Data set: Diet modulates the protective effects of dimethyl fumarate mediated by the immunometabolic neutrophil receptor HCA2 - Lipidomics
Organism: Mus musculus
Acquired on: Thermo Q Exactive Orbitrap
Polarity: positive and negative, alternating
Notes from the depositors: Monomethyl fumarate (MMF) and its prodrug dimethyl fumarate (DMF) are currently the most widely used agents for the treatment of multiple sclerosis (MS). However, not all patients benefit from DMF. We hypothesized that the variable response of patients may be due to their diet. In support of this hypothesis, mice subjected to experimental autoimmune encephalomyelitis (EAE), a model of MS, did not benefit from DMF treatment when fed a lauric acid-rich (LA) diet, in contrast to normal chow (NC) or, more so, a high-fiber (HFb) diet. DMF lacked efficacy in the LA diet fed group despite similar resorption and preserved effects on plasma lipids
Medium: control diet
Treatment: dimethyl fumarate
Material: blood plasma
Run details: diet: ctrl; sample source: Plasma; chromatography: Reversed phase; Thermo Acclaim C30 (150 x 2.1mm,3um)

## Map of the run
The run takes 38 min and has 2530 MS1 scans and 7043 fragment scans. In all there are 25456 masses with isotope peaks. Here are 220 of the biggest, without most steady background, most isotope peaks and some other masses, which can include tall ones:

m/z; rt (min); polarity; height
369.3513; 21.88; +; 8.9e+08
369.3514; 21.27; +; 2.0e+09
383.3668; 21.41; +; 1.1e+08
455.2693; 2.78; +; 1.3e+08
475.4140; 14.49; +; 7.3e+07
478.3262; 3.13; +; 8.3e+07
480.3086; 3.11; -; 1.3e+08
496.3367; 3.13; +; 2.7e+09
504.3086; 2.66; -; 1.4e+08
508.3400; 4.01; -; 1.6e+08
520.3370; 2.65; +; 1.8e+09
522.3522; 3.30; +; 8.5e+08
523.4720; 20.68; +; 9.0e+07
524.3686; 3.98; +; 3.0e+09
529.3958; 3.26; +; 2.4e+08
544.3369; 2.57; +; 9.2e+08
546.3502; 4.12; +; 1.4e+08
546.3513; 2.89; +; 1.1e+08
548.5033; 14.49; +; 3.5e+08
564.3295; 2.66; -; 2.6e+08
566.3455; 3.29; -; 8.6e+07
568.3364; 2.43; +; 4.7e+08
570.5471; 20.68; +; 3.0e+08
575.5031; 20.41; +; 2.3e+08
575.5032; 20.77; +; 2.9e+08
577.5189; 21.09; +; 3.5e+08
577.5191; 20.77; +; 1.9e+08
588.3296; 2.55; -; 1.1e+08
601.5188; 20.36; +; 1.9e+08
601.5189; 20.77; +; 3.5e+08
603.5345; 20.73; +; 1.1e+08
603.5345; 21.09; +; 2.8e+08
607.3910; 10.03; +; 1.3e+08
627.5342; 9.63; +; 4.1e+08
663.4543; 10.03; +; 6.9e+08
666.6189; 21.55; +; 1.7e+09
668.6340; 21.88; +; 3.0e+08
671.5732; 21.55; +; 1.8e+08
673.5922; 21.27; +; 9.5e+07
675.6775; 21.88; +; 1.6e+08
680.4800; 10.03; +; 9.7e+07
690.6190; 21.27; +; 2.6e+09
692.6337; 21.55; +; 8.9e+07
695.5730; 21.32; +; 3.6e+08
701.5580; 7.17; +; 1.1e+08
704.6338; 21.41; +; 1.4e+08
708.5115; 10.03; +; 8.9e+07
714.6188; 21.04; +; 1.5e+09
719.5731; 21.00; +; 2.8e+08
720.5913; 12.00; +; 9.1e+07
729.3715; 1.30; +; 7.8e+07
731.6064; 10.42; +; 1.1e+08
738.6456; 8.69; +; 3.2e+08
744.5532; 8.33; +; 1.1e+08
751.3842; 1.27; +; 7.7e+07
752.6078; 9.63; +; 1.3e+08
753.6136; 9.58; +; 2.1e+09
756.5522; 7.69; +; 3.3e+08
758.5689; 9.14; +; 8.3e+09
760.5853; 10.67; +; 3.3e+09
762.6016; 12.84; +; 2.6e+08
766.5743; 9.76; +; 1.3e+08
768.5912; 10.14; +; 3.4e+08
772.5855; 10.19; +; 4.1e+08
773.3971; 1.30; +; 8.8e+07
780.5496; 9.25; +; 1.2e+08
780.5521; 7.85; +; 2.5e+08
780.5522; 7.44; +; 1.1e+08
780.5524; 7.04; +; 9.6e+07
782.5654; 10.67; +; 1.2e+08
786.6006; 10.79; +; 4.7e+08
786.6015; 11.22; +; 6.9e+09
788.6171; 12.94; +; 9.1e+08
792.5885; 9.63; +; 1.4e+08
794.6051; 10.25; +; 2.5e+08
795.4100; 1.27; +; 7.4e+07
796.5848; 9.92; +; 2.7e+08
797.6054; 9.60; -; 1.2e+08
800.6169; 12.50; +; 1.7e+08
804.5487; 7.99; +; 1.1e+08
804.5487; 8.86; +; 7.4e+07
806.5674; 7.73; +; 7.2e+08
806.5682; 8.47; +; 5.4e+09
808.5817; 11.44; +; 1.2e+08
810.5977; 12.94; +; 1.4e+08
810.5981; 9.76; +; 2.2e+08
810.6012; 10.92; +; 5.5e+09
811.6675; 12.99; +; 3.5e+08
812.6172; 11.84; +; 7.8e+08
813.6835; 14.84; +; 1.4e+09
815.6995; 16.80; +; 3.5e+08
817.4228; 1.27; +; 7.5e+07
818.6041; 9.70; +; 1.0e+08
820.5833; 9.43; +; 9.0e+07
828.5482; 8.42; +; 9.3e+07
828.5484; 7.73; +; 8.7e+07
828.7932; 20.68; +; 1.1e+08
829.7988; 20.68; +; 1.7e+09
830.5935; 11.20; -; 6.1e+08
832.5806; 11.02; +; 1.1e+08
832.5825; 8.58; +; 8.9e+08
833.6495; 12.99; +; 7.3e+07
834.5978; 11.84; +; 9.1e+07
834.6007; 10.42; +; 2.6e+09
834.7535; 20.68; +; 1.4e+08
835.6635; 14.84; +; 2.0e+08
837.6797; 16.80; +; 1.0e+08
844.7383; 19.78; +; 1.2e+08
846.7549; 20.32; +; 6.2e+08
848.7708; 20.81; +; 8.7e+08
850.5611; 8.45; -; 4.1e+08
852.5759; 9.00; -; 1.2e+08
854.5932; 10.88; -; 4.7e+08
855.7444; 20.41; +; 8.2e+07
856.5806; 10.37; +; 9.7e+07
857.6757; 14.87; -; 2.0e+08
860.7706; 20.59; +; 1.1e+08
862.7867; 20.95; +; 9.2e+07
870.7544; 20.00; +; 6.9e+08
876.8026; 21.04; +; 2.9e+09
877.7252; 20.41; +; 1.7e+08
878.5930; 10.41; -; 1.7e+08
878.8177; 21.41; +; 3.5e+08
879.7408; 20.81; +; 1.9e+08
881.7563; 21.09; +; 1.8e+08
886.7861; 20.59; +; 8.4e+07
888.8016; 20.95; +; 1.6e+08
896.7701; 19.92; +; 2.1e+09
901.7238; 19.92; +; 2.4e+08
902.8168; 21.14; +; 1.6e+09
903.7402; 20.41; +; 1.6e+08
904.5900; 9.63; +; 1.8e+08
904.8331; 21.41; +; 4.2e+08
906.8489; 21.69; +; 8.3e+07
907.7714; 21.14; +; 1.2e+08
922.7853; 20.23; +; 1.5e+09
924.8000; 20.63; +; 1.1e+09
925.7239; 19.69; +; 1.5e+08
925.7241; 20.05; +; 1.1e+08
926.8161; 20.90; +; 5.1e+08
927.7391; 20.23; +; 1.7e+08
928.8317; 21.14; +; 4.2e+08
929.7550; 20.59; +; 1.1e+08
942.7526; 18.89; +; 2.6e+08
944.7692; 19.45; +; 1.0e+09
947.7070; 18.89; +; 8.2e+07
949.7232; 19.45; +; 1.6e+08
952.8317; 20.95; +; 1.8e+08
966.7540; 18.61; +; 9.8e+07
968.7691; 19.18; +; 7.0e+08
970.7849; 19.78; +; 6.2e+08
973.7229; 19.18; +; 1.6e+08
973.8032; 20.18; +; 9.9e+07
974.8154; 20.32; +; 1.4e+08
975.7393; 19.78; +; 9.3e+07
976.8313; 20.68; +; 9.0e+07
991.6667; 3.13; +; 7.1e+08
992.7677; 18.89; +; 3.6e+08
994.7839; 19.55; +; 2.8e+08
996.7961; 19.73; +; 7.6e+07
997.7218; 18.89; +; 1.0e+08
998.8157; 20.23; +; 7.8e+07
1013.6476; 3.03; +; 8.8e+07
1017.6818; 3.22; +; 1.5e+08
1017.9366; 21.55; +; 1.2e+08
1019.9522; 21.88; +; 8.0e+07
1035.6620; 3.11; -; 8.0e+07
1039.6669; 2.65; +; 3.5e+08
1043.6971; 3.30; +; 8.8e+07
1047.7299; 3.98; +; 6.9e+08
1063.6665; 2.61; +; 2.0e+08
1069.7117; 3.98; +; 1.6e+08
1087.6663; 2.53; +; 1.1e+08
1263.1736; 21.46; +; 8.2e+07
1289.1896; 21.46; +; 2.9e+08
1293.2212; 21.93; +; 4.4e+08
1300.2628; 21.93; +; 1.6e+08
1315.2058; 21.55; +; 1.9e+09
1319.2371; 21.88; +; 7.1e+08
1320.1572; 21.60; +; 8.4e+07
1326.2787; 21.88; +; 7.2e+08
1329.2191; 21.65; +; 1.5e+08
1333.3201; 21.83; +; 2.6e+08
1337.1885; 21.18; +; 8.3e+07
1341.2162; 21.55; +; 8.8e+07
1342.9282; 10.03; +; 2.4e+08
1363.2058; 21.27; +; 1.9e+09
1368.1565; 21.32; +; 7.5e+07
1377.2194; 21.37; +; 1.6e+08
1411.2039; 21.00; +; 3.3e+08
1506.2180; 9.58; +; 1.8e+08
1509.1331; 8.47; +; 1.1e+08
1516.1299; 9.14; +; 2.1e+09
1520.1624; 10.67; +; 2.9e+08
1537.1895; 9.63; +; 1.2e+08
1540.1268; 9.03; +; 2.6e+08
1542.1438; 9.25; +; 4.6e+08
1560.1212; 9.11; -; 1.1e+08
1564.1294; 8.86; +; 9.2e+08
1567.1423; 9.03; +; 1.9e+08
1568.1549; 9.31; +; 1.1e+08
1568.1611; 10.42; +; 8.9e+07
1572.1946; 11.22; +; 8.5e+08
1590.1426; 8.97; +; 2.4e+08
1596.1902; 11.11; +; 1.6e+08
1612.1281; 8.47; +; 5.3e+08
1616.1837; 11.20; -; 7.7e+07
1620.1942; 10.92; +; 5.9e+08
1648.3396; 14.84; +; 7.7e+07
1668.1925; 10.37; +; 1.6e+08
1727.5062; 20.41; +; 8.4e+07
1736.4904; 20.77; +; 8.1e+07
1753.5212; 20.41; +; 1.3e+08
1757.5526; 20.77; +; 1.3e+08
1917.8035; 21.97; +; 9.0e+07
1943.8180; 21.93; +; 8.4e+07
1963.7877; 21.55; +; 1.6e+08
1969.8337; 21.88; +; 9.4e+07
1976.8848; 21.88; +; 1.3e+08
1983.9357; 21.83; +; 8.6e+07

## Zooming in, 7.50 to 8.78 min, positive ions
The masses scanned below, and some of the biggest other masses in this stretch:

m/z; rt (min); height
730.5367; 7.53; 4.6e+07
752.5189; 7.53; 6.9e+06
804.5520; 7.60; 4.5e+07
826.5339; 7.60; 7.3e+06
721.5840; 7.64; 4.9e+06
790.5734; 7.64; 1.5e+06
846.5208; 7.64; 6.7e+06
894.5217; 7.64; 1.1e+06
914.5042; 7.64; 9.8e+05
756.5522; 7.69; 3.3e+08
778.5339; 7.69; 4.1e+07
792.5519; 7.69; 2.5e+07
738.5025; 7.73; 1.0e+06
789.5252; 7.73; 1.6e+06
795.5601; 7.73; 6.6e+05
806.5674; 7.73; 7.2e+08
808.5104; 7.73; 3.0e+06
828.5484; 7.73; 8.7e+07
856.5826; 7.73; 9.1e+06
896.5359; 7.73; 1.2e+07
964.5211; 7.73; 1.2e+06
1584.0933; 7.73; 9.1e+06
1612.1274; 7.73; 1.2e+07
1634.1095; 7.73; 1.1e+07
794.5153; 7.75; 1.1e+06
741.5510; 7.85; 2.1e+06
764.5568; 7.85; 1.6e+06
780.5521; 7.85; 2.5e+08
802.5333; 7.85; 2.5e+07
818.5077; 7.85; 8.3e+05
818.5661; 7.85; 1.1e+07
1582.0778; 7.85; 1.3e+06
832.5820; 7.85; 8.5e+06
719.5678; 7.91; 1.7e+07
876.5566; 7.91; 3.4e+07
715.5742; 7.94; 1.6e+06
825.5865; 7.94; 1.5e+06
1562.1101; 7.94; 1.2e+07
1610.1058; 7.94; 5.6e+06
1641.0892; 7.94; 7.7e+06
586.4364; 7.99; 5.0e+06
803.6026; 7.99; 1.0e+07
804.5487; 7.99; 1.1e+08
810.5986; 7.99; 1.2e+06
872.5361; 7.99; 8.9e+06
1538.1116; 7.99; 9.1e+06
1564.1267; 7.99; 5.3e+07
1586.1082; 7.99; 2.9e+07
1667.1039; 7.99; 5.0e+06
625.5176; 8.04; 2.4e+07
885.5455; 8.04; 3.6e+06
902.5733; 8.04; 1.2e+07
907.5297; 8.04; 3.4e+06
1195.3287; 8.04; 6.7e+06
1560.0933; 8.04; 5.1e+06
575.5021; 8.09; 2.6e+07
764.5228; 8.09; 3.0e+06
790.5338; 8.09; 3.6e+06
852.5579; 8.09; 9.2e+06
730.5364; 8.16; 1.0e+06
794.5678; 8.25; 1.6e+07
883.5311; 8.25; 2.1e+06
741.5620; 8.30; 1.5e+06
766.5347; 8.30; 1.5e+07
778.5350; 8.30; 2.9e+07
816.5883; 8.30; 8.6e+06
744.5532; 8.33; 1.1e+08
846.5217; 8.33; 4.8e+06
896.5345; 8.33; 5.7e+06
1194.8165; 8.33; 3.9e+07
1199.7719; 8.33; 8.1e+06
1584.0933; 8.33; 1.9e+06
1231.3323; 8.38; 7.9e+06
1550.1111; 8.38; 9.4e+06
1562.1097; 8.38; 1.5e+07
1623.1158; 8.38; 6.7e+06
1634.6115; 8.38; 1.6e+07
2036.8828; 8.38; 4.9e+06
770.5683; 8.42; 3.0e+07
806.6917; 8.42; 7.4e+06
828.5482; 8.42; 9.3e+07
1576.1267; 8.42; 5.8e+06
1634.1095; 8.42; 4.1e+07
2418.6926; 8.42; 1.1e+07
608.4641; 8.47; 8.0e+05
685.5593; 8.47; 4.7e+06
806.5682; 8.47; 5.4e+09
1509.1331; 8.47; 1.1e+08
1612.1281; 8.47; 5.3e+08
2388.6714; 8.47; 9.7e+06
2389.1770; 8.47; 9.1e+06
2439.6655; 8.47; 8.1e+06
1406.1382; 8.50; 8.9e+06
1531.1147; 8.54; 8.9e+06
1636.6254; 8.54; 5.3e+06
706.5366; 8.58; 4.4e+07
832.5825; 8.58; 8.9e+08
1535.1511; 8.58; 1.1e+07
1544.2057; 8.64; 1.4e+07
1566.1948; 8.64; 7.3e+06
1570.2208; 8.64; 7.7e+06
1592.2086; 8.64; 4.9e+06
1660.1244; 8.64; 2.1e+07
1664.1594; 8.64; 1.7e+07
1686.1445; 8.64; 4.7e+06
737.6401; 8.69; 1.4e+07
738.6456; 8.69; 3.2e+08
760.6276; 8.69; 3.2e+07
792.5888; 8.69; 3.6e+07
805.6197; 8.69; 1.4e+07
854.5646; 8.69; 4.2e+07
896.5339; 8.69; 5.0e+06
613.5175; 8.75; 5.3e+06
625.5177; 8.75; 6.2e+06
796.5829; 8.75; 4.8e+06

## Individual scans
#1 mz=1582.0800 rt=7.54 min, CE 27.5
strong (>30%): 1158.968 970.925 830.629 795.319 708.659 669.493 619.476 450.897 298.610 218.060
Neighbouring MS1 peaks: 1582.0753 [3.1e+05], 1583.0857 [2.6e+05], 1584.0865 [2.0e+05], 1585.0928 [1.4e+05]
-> Ion formula C88H156N2NaO16P2+; adduct and structure open. This ion alone may not settle the call. Some main peaks are unassigned, so the spectrum may be mixed.

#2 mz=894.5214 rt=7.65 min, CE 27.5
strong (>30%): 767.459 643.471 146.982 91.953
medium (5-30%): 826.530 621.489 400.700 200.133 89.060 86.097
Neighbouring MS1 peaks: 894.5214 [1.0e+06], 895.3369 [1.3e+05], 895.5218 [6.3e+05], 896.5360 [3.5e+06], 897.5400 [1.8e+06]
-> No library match. Formula: undetermined. By mass alone: 89.060 C4H9O2+, 86.097 C5H12N+.

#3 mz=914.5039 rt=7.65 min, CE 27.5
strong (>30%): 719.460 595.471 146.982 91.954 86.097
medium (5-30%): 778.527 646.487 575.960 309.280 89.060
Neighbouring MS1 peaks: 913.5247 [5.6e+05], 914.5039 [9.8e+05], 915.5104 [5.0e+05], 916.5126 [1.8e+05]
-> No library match. Formula: undetermined. By mass alone: 89.060 C4H9O2+, 86.097 C5H12N+.

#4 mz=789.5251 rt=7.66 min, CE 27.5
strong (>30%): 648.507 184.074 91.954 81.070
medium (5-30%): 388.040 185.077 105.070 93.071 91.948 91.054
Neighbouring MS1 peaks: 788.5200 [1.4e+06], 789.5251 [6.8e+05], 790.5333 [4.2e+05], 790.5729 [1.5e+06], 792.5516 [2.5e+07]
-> Ion formula C45H75NO8P+; adduct and structure open. Class: Glycerophospholipids. The selected precursor is its M+1 isotope peak.

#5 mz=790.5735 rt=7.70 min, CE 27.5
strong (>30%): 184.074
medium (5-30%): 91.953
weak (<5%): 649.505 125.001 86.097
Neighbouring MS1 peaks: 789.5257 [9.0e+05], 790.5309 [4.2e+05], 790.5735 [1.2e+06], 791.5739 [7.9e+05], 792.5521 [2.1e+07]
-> ether phosphatidylcholine; PC O-38:7; C46H80NO7P; [M+H]+. Only the total of carbons and double bonds is known.
Peak assignments:
- 184.074 C5H15NO4P+

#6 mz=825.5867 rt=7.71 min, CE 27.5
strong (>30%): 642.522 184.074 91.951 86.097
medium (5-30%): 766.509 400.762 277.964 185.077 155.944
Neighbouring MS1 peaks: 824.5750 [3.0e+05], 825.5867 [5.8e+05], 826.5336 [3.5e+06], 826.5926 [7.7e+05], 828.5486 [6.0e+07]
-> Tentatively the lipid PC 38:5;O (C46H82NO9P, [M+H]+). The selected precursor is its M+1 isotope peak.

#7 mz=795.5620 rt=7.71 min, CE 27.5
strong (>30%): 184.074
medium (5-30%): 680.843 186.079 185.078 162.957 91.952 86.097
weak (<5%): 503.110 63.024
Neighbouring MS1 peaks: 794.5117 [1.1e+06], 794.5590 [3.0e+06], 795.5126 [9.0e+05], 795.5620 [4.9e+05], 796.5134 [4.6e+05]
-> Ion formula C42H81N2NaO8P+; adduct and structure open. This ion alone may not settle the call.
Peak assignments:
- 86.097 C5H12N+
- 63.024 C5H3+

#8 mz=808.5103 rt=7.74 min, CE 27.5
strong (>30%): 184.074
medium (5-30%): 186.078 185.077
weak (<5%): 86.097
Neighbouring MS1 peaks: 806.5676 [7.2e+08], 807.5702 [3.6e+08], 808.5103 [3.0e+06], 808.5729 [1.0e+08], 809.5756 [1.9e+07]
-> [M+H]+ of PS 38:6, C44H74NO10P.
Peak assignments:
- 184.074 C5H15NO4P+
- 86.097 C5H12N+

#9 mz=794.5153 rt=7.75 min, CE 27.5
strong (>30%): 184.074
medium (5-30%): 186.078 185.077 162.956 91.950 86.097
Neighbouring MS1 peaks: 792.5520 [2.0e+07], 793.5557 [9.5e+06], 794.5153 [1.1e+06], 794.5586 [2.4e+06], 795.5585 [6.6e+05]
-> Tentatively the lipid PC 34:3 (C42H78NO8P, [M+K]+). This ion alone may not settle the call. The spectrum may be mixed.
Peak assignments:
- 162.956 C2H5KO4P+
- 86.097 C5H12N+

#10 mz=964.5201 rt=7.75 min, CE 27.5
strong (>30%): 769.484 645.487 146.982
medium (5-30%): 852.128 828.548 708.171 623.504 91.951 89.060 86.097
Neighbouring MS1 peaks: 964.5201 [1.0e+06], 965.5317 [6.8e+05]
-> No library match. Formula: undetermined. By mass alone: 89.060 C4H9O2+, 86.097 C5H12N+.

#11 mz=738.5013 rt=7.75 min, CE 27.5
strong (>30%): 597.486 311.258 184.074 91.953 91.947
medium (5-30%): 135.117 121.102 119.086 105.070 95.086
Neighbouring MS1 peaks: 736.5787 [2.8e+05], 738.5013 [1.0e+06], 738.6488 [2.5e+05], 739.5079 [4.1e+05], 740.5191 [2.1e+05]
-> Ion formula C41H73NO8P+; adduct and structure open. Class: Glycerophospholipids. A better scan would help confirm this.
Peak assignments:
- 311.258 C19H35O3+
- 184.074 C5H15NO4P+
- 135.117 C10H15+
- 121.102 C9H13+
- 119.086 C9H11+
- 105.070 C8H9+
- 95.086 C7H11+

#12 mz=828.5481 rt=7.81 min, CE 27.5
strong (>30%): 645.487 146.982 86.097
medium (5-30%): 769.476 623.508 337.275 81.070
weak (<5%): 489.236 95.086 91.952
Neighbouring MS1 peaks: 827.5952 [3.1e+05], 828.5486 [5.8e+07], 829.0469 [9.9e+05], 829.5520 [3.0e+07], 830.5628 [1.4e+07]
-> Ion C46H80NNaO8P+, likely [M+Na]+ of C46H80NO8P; structure open.
Peak assignments:
- 769.476 C43H71NaO8P+ (C3H9N lost)
- 337.275 C21H37O3+
- 146.982 C2H5NaO4P+
- 95.086 C7H11+
- 86.097 C5H12N+
- 81.070 C6H9+

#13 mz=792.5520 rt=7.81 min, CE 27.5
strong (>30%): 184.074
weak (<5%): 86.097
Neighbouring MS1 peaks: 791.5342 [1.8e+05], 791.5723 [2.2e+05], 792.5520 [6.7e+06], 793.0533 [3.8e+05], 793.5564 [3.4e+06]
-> Ion formula probably C45H79NO8P+.
Peak assignments:
- 184.074 C5H15NO4P+
- 86.097 C5H12N+

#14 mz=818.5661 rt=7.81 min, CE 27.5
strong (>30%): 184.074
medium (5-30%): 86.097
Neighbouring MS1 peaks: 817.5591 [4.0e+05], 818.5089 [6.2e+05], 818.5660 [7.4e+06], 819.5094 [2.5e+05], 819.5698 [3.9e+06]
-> Ion C47H81NO8P+, likely [M+H]+ of C47H80NO8P; structure open.
Peak assignments:
- 184.074 C5H15NO4P+
- 86.097 C5H12N+

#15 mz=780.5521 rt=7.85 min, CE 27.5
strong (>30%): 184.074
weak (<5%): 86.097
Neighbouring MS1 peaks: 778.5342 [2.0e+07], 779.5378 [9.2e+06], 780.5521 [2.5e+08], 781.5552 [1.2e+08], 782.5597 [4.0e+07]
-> Ion C44H79NO8P+, likely [M+H]+ of C44H78NO8P; structure open.
Peak assignments:
- 184.074 C5H15NO4P+
- 86.097 C5H12N+

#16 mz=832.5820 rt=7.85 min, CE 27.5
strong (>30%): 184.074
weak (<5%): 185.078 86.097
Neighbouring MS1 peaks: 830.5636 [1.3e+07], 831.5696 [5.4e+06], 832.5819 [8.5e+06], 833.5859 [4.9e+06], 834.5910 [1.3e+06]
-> Level 3: PC 40:7 | C48H82NO8P | [M+H]+. Only the total of carbons and double bonds is known.
Peak assignments:
- 184.074 C5H15NO4P+
- 86.097 C5H12N+

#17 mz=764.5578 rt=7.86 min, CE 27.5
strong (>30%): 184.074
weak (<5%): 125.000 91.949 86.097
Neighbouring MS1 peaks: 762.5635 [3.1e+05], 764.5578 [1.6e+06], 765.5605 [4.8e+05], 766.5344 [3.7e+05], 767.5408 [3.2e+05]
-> Lipid: PC O-36:6 (C44H78NO7P, [M+H]+). Only the total of carbons and double bonds is known.
Peak assignments:
- 184.074 C5H15NO4P+

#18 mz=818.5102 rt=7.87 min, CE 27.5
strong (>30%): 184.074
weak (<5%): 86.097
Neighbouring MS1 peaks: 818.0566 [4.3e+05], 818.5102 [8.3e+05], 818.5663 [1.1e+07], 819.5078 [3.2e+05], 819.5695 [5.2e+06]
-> Comes out with scan 15, and the two masses fit one molecule, C44H78NO8P, as [M+H]+ there and [M+K]+ here. [M+K]+ of PC 36:5, C44H78NO8P. This ion alone may not settle the call.
Peak assignments:
- 86.097 C5H12N+

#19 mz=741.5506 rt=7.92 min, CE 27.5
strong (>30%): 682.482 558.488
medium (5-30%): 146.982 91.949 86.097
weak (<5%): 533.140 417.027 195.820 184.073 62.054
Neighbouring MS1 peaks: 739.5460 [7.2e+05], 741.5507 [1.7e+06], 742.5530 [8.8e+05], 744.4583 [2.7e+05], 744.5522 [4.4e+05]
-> Ion C39H79N2NaO7P+, likely [M+Na]+ of C39H79N2O7P; structure open.
Peak assignments:
- 682.482 C36H70NNaO7P+ (C3H9N lost)
- 146.982 C2H5NaO4P+
- 86.097 C5H12N+

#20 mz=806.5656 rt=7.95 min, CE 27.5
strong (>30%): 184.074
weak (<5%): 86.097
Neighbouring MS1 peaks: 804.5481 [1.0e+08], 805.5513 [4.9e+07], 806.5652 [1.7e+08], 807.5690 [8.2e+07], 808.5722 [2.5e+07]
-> Comes out with scan 12, and the two masses fit one molecule, C46H80NO8P, as [M+Na]+ there and [M+H]+ here. Level 3: PC 38:6 | C46H80NO8P | [M+H]+.
Peak assignments:
- 184.074 C5H15NO4P+
- 86.097 C5H12N+

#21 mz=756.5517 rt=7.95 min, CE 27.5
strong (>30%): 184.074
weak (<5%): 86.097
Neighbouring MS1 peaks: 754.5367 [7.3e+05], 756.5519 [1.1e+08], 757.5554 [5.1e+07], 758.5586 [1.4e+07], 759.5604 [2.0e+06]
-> Level 3: PC 34:3 | C42H78NO8P | [M+H]+.
Peak assignments:
- 184.074 C5H15NO4P+
- 86.097 C5H12N+

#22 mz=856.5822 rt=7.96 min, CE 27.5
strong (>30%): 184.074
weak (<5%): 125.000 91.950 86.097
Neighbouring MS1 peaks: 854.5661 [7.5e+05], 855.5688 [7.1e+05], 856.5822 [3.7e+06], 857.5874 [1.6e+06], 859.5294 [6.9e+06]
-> PC 42:9, C50H82NO8P, [M+H]+; phosphatidylcholine by its class-specific fragments.
Peak assignments:
- 184.074 C5H15NO4P+

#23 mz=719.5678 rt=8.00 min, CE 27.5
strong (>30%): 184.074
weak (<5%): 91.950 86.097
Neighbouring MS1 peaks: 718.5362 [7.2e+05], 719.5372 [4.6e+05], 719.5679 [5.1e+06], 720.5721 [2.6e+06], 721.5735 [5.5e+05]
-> Elutes with scan 19, and the two masses fit one molecule, C39H79N2O7P, as [M+Na]+ there and [M+H]+ here. The ion is then C39H80N2O7P+.
Peak assignments:
- 184.074 C5H15NO4P+

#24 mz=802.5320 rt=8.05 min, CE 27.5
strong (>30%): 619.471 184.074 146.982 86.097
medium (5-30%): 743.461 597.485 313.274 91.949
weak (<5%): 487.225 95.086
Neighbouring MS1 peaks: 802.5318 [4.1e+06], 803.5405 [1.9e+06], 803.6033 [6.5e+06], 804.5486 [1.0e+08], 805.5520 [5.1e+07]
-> Elutes with scan 18, and the two masses fit one molecule, C44H78NO8P, as [M+K]+ there and [M+Na]+ here. That would make the ion C44H78NNaO8P+.
Peak assignments:
- 743.461 C41H69NaO8P+ (C3H9N lost)
- 487.225 C25H37NaO6P+
- 313.274 C19H37O3+
- 146.982 C2H5NaO4P+
- 95.086 C7H11+
- 86.097 C5H12N+

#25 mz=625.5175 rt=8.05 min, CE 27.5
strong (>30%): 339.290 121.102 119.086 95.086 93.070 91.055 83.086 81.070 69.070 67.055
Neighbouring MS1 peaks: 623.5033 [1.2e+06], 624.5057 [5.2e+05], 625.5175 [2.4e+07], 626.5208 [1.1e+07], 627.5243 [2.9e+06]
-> Ion C41H69O4+, likely [M+H-H2O]+ of C41H70O5; structure open. Class: Glycerolipids.
Peak assignments:
- 339.290 C21H39O3+
- 121.102 C9H13+
- 119.086 C9H11+
- 95.086 C7H11+
- 93.070 C7H9+
- 91.055 C7H7+
- 83.086 C6H11+
- 81.070 C6H9+
- 69.070 C5H9+
- 67.055 C5H7+

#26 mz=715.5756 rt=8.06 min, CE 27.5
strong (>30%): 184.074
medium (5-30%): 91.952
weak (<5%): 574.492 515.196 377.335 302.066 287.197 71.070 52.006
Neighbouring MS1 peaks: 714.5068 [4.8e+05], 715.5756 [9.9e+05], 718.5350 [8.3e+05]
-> Fragments are those of a sphingomyelin. Mass fits SM 35:2;O2, C40H79N2O6P, as [M+H]+.
Peak assignments:
- 184.074 C5H15NO4P+

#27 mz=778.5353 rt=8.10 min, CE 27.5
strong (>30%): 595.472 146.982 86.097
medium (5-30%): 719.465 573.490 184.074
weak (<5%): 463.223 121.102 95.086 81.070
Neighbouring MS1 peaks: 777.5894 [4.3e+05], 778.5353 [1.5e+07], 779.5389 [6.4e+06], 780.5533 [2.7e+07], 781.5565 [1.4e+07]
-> Ion formula C42H78NNaO8P+; adduct and structure open.
Peak assignments:
- 719.465 C39H69NaO8P+ (C3H9N lost)
- 146.982 C2H5NaO4P+
- 95.086 C7H11+
- 86.097 C5H12N+

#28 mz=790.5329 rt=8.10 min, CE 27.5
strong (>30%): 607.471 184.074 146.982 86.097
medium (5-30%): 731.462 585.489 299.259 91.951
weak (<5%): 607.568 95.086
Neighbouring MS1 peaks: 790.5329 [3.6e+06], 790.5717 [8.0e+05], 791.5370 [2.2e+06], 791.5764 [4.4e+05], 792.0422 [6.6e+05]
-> Ion formula C43H78NNaO8P+; adduct and structure open.
Peak assignments:
- 731.462 C40H69NaO8P+ (C3H9N lost)
- 299.259 C18H35O3+
- 146.982 C2H5NaO4P+
- 86.097 C5H12N+

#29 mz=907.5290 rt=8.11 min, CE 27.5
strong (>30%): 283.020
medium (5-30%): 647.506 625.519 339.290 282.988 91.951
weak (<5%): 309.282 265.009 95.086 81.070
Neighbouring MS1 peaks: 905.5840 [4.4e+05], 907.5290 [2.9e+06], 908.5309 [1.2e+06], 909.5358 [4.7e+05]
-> Ion C47H81NaO13P+, likely [M+Na]+ of C47H81O13P; structure open.
Peak assignments:
- 283.020 C6H13NaO9P+

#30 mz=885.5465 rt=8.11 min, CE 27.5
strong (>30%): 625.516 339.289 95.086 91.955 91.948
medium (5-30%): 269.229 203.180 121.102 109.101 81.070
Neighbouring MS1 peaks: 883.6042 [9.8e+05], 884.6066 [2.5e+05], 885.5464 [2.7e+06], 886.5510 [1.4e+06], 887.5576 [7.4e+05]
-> Comes out with scan 29, and together they fit one molecule, C47H81O13P, as [M+Na]+ there and [M+H]+ here. Probably PI 38:5, C47H81O13P, as [M+H]+.
Peak assignments:
- 339.289 C21H39O3+
- 269.229 C20H29+
- 203.180 C15H23+
- 121.102 C9H13+
- 109.101 C8H13+
- 95.086 C7H11+
- 81.070 C6H9+

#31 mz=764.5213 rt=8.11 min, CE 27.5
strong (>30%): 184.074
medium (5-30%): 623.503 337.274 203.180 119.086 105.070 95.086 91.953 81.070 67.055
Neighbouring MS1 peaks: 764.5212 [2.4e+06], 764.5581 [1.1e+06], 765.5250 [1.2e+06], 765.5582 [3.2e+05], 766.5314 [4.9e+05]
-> Ion formula C43H75NO8P+; adduct and structure open.
Peak assignments:
- 337.274 C21H37O3+
- 203.180 C15H23+
- 184.074 C5H15NO4P+
- 119.086 C9H11+
- 105.070 C8H9+
- 95.086 C7H11+
- 81.070 C6H9+
- 67.055 C5H7+

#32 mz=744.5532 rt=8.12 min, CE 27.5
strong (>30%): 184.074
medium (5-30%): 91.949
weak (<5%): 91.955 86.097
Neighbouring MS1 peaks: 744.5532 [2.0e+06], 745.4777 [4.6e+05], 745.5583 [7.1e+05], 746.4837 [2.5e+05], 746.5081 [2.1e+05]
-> Ion formula C41H79NO8P+; adduct and structure open. Class: Glycerophospholipids.
Peak assignments:
- 184.074 C5H15NO4P+

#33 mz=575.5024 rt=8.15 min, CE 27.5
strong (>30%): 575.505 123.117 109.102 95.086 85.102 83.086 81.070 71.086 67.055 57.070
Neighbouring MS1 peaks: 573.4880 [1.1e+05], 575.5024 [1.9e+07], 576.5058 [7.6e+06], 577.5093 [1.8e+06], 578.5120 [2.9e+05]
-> Ion C37H67O4+, likely [M+H-H2O]+ of C37H68O5; structure open. Class: Glycerolipids.
Peak assignments:
- 575.505 C37H67O4+ precursor
- 123.117 C9H15+
- 109.102 C8H13+
- 95.086 C7H11+
- 85.102 C6H13+
- 83.086 C6H11+
- 81.070 C6H9+
- 71.086 C5H11+
- 67.055 C5H7+
- 57.070 C4H9+

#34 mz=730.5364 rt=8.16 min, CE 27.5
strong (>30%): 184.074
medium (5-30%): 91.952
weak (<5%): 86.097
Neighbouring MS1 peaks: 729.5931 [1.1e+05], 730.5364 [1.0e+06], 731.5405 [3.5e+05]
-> Level 3: PC 32:2 | C40H76NO8P | [M+H]+.
Peak assignments:
- 184.074 C5H15NO4P+

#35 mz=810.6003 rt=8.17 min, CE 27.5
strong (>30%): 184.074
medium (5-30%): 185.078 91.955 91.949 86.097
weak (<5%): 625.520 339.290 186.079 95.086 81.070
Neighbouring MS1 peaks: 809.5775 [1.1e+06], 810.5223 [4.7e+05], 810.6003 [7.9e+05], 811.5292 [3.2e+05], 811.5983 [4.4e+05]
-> phosphatidylcholine; PC 38:4; C46H84NO8P; [M+H]+.
Peak assignments:
- 184.074 C5H15NO4P+
- 95.086 C7H11+
- 86.097 C5H12N+

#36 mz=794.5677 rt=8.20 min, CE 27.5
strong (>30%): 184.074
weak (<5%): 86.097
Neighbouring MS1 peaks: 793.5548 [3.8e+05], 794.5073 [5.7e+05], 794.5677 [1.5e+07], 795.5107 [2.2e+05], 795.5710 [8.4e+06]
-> Ion C45H81NO8P+, likely [M+H]+ of C45H80NO8P; structure open.
Peak assignments:
- 184.074 C5H15NO4P+
- 86.097 C5H12N+

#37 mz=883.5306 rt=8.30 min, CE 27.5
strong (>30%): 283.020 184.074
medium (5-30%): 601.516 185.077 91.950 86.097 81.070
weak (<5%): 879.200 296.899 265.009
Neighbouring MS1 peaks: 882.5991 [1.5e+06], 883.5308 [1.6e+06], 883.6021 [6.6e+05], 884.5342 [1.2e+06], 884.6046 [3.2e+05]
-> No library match. Formula: undetermined. By mass alone: 86.097 C5H12N+, 81.070 C6H9+.

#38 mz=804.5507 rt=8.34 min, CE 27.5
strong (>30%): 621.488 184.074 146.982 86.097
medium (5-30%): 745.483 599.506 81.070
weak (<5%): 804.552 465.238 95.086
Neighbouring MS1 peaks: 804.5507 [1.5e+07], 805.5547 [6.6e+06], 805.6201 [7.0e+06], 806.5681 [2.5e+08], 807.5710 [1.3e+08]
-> Tentatively the lipid PC 36:4 (C44H80NO8P, [M+Na]+).
Peak assignments:
- 804.552 C44H80NNaO8P+ precursor
- 745.483 C41H71NaO8P+ (C3H9N lost)
- 146.982 C2H5NaO4P+
- 86.097 C5H12N+
- 81.070 C6H9+

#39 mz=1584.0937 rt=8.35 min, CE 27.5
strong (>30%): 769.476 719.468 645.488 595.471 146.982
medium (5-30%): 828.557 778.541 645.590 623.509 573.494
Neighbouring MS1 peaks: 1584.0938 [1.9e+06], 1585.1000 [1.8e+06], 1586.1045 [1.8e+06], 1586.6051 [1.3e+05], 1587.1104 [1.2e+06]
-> Ion formula probably C90H157N2O16P2+. This ion alone may not settle the call. Some main peaks are unassigned, so the spectrum may be mixed.

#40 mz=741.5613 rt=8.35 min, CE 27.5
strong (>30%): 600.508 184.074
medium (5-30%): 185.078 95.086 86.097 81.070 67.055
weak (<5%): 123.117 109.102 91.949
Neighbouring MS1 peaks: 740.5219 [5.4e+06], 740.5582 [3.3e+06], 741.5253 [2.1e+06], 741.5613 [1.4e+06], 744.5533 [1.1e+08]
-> Probably PC O-34:4, C42H78NO7P, as [M+H]+. The selected precursor is its M+1 isotope peak. The spectrum may be mixed.

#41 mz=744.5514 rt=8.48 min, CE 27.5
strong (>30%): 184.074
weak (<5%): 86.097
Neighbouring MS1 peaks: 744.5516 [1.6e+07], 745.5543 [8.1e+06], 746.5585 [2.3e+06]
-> Ion formula C41H79NO8P+; adduct and structure open.
Peak assignments:
- 184.074 C5H15NO4P+
- 86.097 C5H12N+

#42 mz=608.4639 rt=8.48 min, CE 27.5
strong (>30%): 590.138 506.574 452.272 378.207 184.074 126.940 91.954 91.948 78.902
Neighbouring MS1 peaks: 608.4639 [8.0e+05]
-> Ion formula probably C32H67NO7P+. Some main peaks are unassigned, so the spectrum may be mixed.

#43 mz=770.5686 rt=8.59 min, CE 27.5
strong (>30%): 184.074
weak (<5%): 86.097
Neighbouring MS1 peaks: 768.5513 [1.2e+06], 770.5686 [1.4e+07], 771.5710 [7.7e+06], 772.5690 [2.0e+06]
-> Ion C43H81NO8P+, likely [M+H]+ of C43H80NO8P; structure open.
Peak assignments:
- 184.074 C5H15NO4P+

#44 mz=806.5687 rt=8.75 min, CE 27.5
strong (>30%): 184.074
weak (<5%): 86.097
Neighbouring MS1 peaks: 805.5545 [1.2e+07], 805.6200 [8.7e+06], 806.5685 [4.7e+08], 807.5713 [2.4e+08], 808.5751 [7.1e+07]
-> [M+H]+ of PC 38:6, C46H80NO8P.
Peak assignments:
- 184.074 C5H15NO4P+
- 86.097 C5H12N+

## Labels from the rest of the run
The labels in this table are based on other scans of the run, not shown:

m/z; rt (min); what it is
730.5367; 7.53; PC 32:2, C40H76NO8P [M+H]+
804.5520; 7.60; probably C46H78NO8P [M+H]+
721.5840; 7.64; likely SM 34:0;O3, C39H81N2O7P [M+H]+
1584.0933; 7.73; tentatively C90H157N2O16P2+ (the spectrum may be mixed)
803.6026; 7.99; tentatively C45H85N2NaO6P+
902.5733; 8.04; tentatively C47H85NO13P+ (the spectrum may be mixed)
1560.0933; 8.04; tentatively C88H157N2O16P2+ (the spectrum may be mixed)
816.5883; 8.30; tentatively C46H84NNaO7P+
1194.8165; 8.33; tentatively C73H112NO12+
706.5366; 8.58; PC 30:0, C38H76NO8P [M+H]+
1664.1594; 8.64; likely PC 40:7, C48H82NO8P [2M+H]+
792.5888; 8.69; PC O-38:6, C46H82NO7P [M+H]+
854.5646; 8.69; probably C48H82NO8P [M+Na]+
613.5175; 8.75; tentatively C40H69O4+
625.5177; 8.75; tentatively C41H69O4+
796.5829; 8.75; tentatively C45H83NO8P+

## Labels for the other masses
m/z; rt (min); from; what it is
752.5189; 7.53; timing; probably [M+Na]+ of the molecule that gives 730.5367 (PC 32:2)
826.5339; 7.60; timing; probably [M+Na]+ of the molecule that gives 804.5520 (C46H78NO8P)
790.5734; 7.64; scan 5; PC O-38:7, C46H80NO7P [M+H]+
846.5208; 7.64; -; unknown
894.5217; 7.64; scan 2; unknown
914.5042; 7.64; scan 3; unknown
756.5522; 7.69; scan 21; PC 34:3, C42H78NO8P [M+H]+
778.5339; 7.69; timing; probably [M+Na]+ of the molecule that gives 756.5522 (PC 34:3)
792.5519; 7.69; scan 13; tentatively C45H79NO8P+
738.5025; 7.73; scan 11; probably C41H73NO8P+
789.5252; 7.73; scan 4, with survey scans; probably an isotope peak of 788.5197
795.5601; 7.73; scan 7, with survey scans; probably an isotope peak of 792.5519, and not the ion that its scan alone suggests
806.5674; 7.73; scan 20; PC 38:6, C46H80NO8P [M+H]+
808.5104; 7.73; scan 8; PS 38:6, C44H74NO10P [M+H]+
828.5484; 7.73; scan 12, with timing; probably [M+Na]+ of the molecule that gives 806.5674 (PC 38:6)
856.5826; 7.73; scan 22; PC 42:9, C50H82NO8P [M+H]+
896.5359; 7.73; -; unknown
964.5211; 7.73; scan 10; unknown
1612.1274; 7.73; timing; probably [2M+H]+ of the molecule that gives 806.5674 (PC 38:6)
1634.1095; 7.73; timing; probably [2M+Na]+ of the molecule that gives 806.5674 (PC 38:6)
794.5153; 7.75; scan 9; tentatively PC 34:3, C42H78NO8P [M+K]+ (the spectrum may be mixed)
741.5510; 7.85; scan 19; probably C39H79N2O7P [M+Na]+
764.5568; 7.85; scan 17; PC O-36:6, C44H78NO7P [M+H]+
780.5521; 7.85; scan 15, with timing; probably [M+H]+ of the molecule that gives 818.5077 (likely PC 36:5)
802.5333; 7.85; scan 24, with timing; probably [M+Na]+ of the molecule that gives 818.5077 (likely PC 36:5)
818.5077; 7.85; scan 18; likely PC 36:5, C44H78NO8P [M+K]+
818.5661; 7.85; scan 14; probably C47H80NO8P [M+H]+
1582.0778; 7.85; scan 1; probably C88H156N2NaO16P2+ (the spectrum may be mixed)
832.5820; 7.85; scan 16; PC 40:7, C48H82NO8P [M+H]+
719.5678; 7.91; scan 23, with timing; probably [M+H]+ of the molecule that gives 741.5510 (C39H79N2O7P)
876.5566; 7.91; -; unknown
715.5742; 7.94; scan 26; SM 35:2;O2, C40H79N2O6P [M+H]+
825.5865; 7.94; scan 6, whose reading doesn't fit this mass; unknown
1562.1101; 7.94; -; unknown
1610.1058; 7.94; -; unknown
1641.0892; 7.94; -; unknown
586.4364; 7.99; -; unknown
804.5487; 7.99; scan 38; tentatively PC 36:4, C44H80NO8P [M+Na]+
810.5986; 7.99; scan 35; PC 38:4, C46H84NO8P [M+H]+
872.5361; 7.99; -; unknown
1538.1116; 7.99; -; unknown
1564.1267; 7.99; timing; probably [2M+H]+ of the molecule that gives 804.5487 (tentatively PC 36:4)
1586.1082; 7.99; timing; probably [2M+Na]+ of the molecule that gives 804.5487 (tentatively PC 36:4)
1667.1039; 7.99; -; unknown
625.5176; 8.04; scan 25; probably C41H70O5 [M+H-H2O]+
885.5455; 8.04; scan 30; likely PI 38:5, C47H81O13P [M+H]+
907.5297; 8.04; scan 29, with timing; probably [M+Na]+ of the molecule that gives 885.5455 (likely PI 38:5)
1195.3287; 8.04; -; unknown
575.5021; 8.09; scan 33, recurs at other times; probably C37H68O5 [M+H-H2O]+ (perhaps background, or a peak's tail)
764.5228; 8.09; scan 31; C43H75NO8P+
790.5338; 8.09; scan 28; C43H78NNaO8P+
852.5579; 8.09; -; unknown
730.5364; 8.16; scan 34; PC 32:2, C40H76NO8P [M+H]+
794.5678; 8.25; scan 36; probably C45H80NO8P [M+H]+
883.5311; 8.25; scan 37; unknown
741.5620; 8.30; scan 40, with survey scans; probably an isotope peak of 740.5590
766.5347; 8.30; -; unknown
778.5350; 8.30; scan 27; C42H78NNaO8P+
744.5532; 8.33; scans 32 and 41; C41H79NO8P+
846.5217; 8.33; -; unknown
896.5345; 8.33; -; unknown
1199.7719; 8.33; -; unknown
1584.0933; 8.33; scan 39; tentatively C90H157N2O16P2+ (the spectrum may be mixed)
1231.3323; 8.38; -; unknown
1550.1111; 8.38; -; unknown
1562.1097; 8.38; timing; probably [2M+Na]+ of the molecule that gives 770.5683 (C43H80NO8P)
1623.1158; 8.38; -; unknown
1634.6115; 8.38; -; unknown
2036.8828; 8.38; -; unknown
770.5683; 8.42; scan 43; probably C43H80NO8P [M+H]+
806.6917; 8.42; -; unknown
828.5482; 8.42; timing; probably [M+Na]+ of the molecule that gives 806.5682 (PC 38:6)
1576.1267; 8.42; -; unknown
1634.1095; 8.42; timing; probably [2M+Na]+ of the molecule that gives 806.5682 (PC 38:6)
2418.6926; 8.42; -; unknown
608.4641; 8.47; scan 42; tentatively C32H67NO7P+ (the spectrum may be mixed)
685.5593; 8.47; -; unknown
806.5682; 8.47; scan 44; PC 38:6, C46H80NO8P [M+H]+
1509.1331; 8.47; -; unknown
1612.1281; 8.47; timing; probably [2M+H]+ of the molecule that gives 806.5682 (PC 38:6)
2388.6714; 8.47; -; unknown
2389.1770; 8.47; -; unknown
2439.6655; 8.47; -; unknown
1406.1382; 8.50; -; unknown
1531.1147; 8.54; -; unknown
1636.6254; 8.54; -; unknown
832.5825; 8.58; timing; probably [M+H]+ of the molecule that gives 1664.1594 (likely PC 40:7)
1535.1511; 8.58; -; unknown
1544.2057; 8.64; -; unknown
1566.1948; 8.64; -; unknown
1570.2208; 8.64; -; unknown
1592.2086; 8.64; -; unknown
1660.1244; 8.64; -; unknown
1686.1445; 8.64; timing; probably [2M+Na]+ of the molecule that gives 1664.1594 (likely PC 40:7)
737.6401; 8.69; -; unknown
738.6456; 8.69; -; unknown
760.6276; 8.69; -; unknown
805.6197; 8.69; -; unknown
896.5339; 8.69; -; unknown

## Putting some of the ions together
- At 7.53 min, 2 masses probably come from one molecule, PC 32:2 (C40H76NO8P): 730.5367 [M+H]+ and 752.5189 [M+Na]+.
- At 7.60 min, 2 masses probably come from one molecule, C46H78NO8P: 804.5520 [M+H]+ and 826.5339 [M+Na]+.
- At 7.69 min, 2 masses probably come from one molecule, PC 34:3 (C42H78NO8P): 756.5522 [M+H]+ and 778.5339 [M+Na]+.
- At 7.73 min, 4 masses probably come from one molecule, PC 38:6 (C46H80NO8P): 806.5674 [M+H]+, 828.5484 [M+Na]+, 1612.1274 [2M+H]+ and 1634.1095 [2M+Na]+.
- At 7.85 min, 3 masses probably come from one molecule, likely PC 36:5 (C44H78NO8P): 818.5077 [M+K]+, 780.5521 [M+H]+ and 802.5333 [M+Na]+.
- At 7.85 min, 2 masses probably come from one molecule, C39H79N2O7P: 741.5510 [M+Na]+ and 719.5678 [M+H]+.
- At 7.99 min, 3 masses probably come from one molecule, tentatively PC 36:4 (C44H80NO8P): 804.5487 [M+Na]+, 1564.1267 [2M+H]+ and 1586.1082 [2M+Na]+.
- At 8.04 min, 2 masses probably come from one molecule, likely PI 38:5 (C47H81O13P): 885.5455 [M+H]+ and 907.5297 [M+Na]+.
- At 8.42 min, 2 masses probably come from one molecule, C43H80NO8P: 770.5683 [M+H]+ and 1562.1097 [2M+Na]+.
- At 8.47 min, 4 masses probably come from one molecule, PC 38:6 (C46H80NO8P): 806.5682 [M+H]+, 828.5482 [M+Na]+, 1612.1281 [2M+H]+ and 1634.1095 [2M+Na]+.
- At 8.64 min, 3 masses probably come from one molecule, likely PC 40:7 (C48H82NO8P): 1664.1594 [2M+H]+, 832.5825 [M+H]+ and 1686.1445 [2M+Na]+.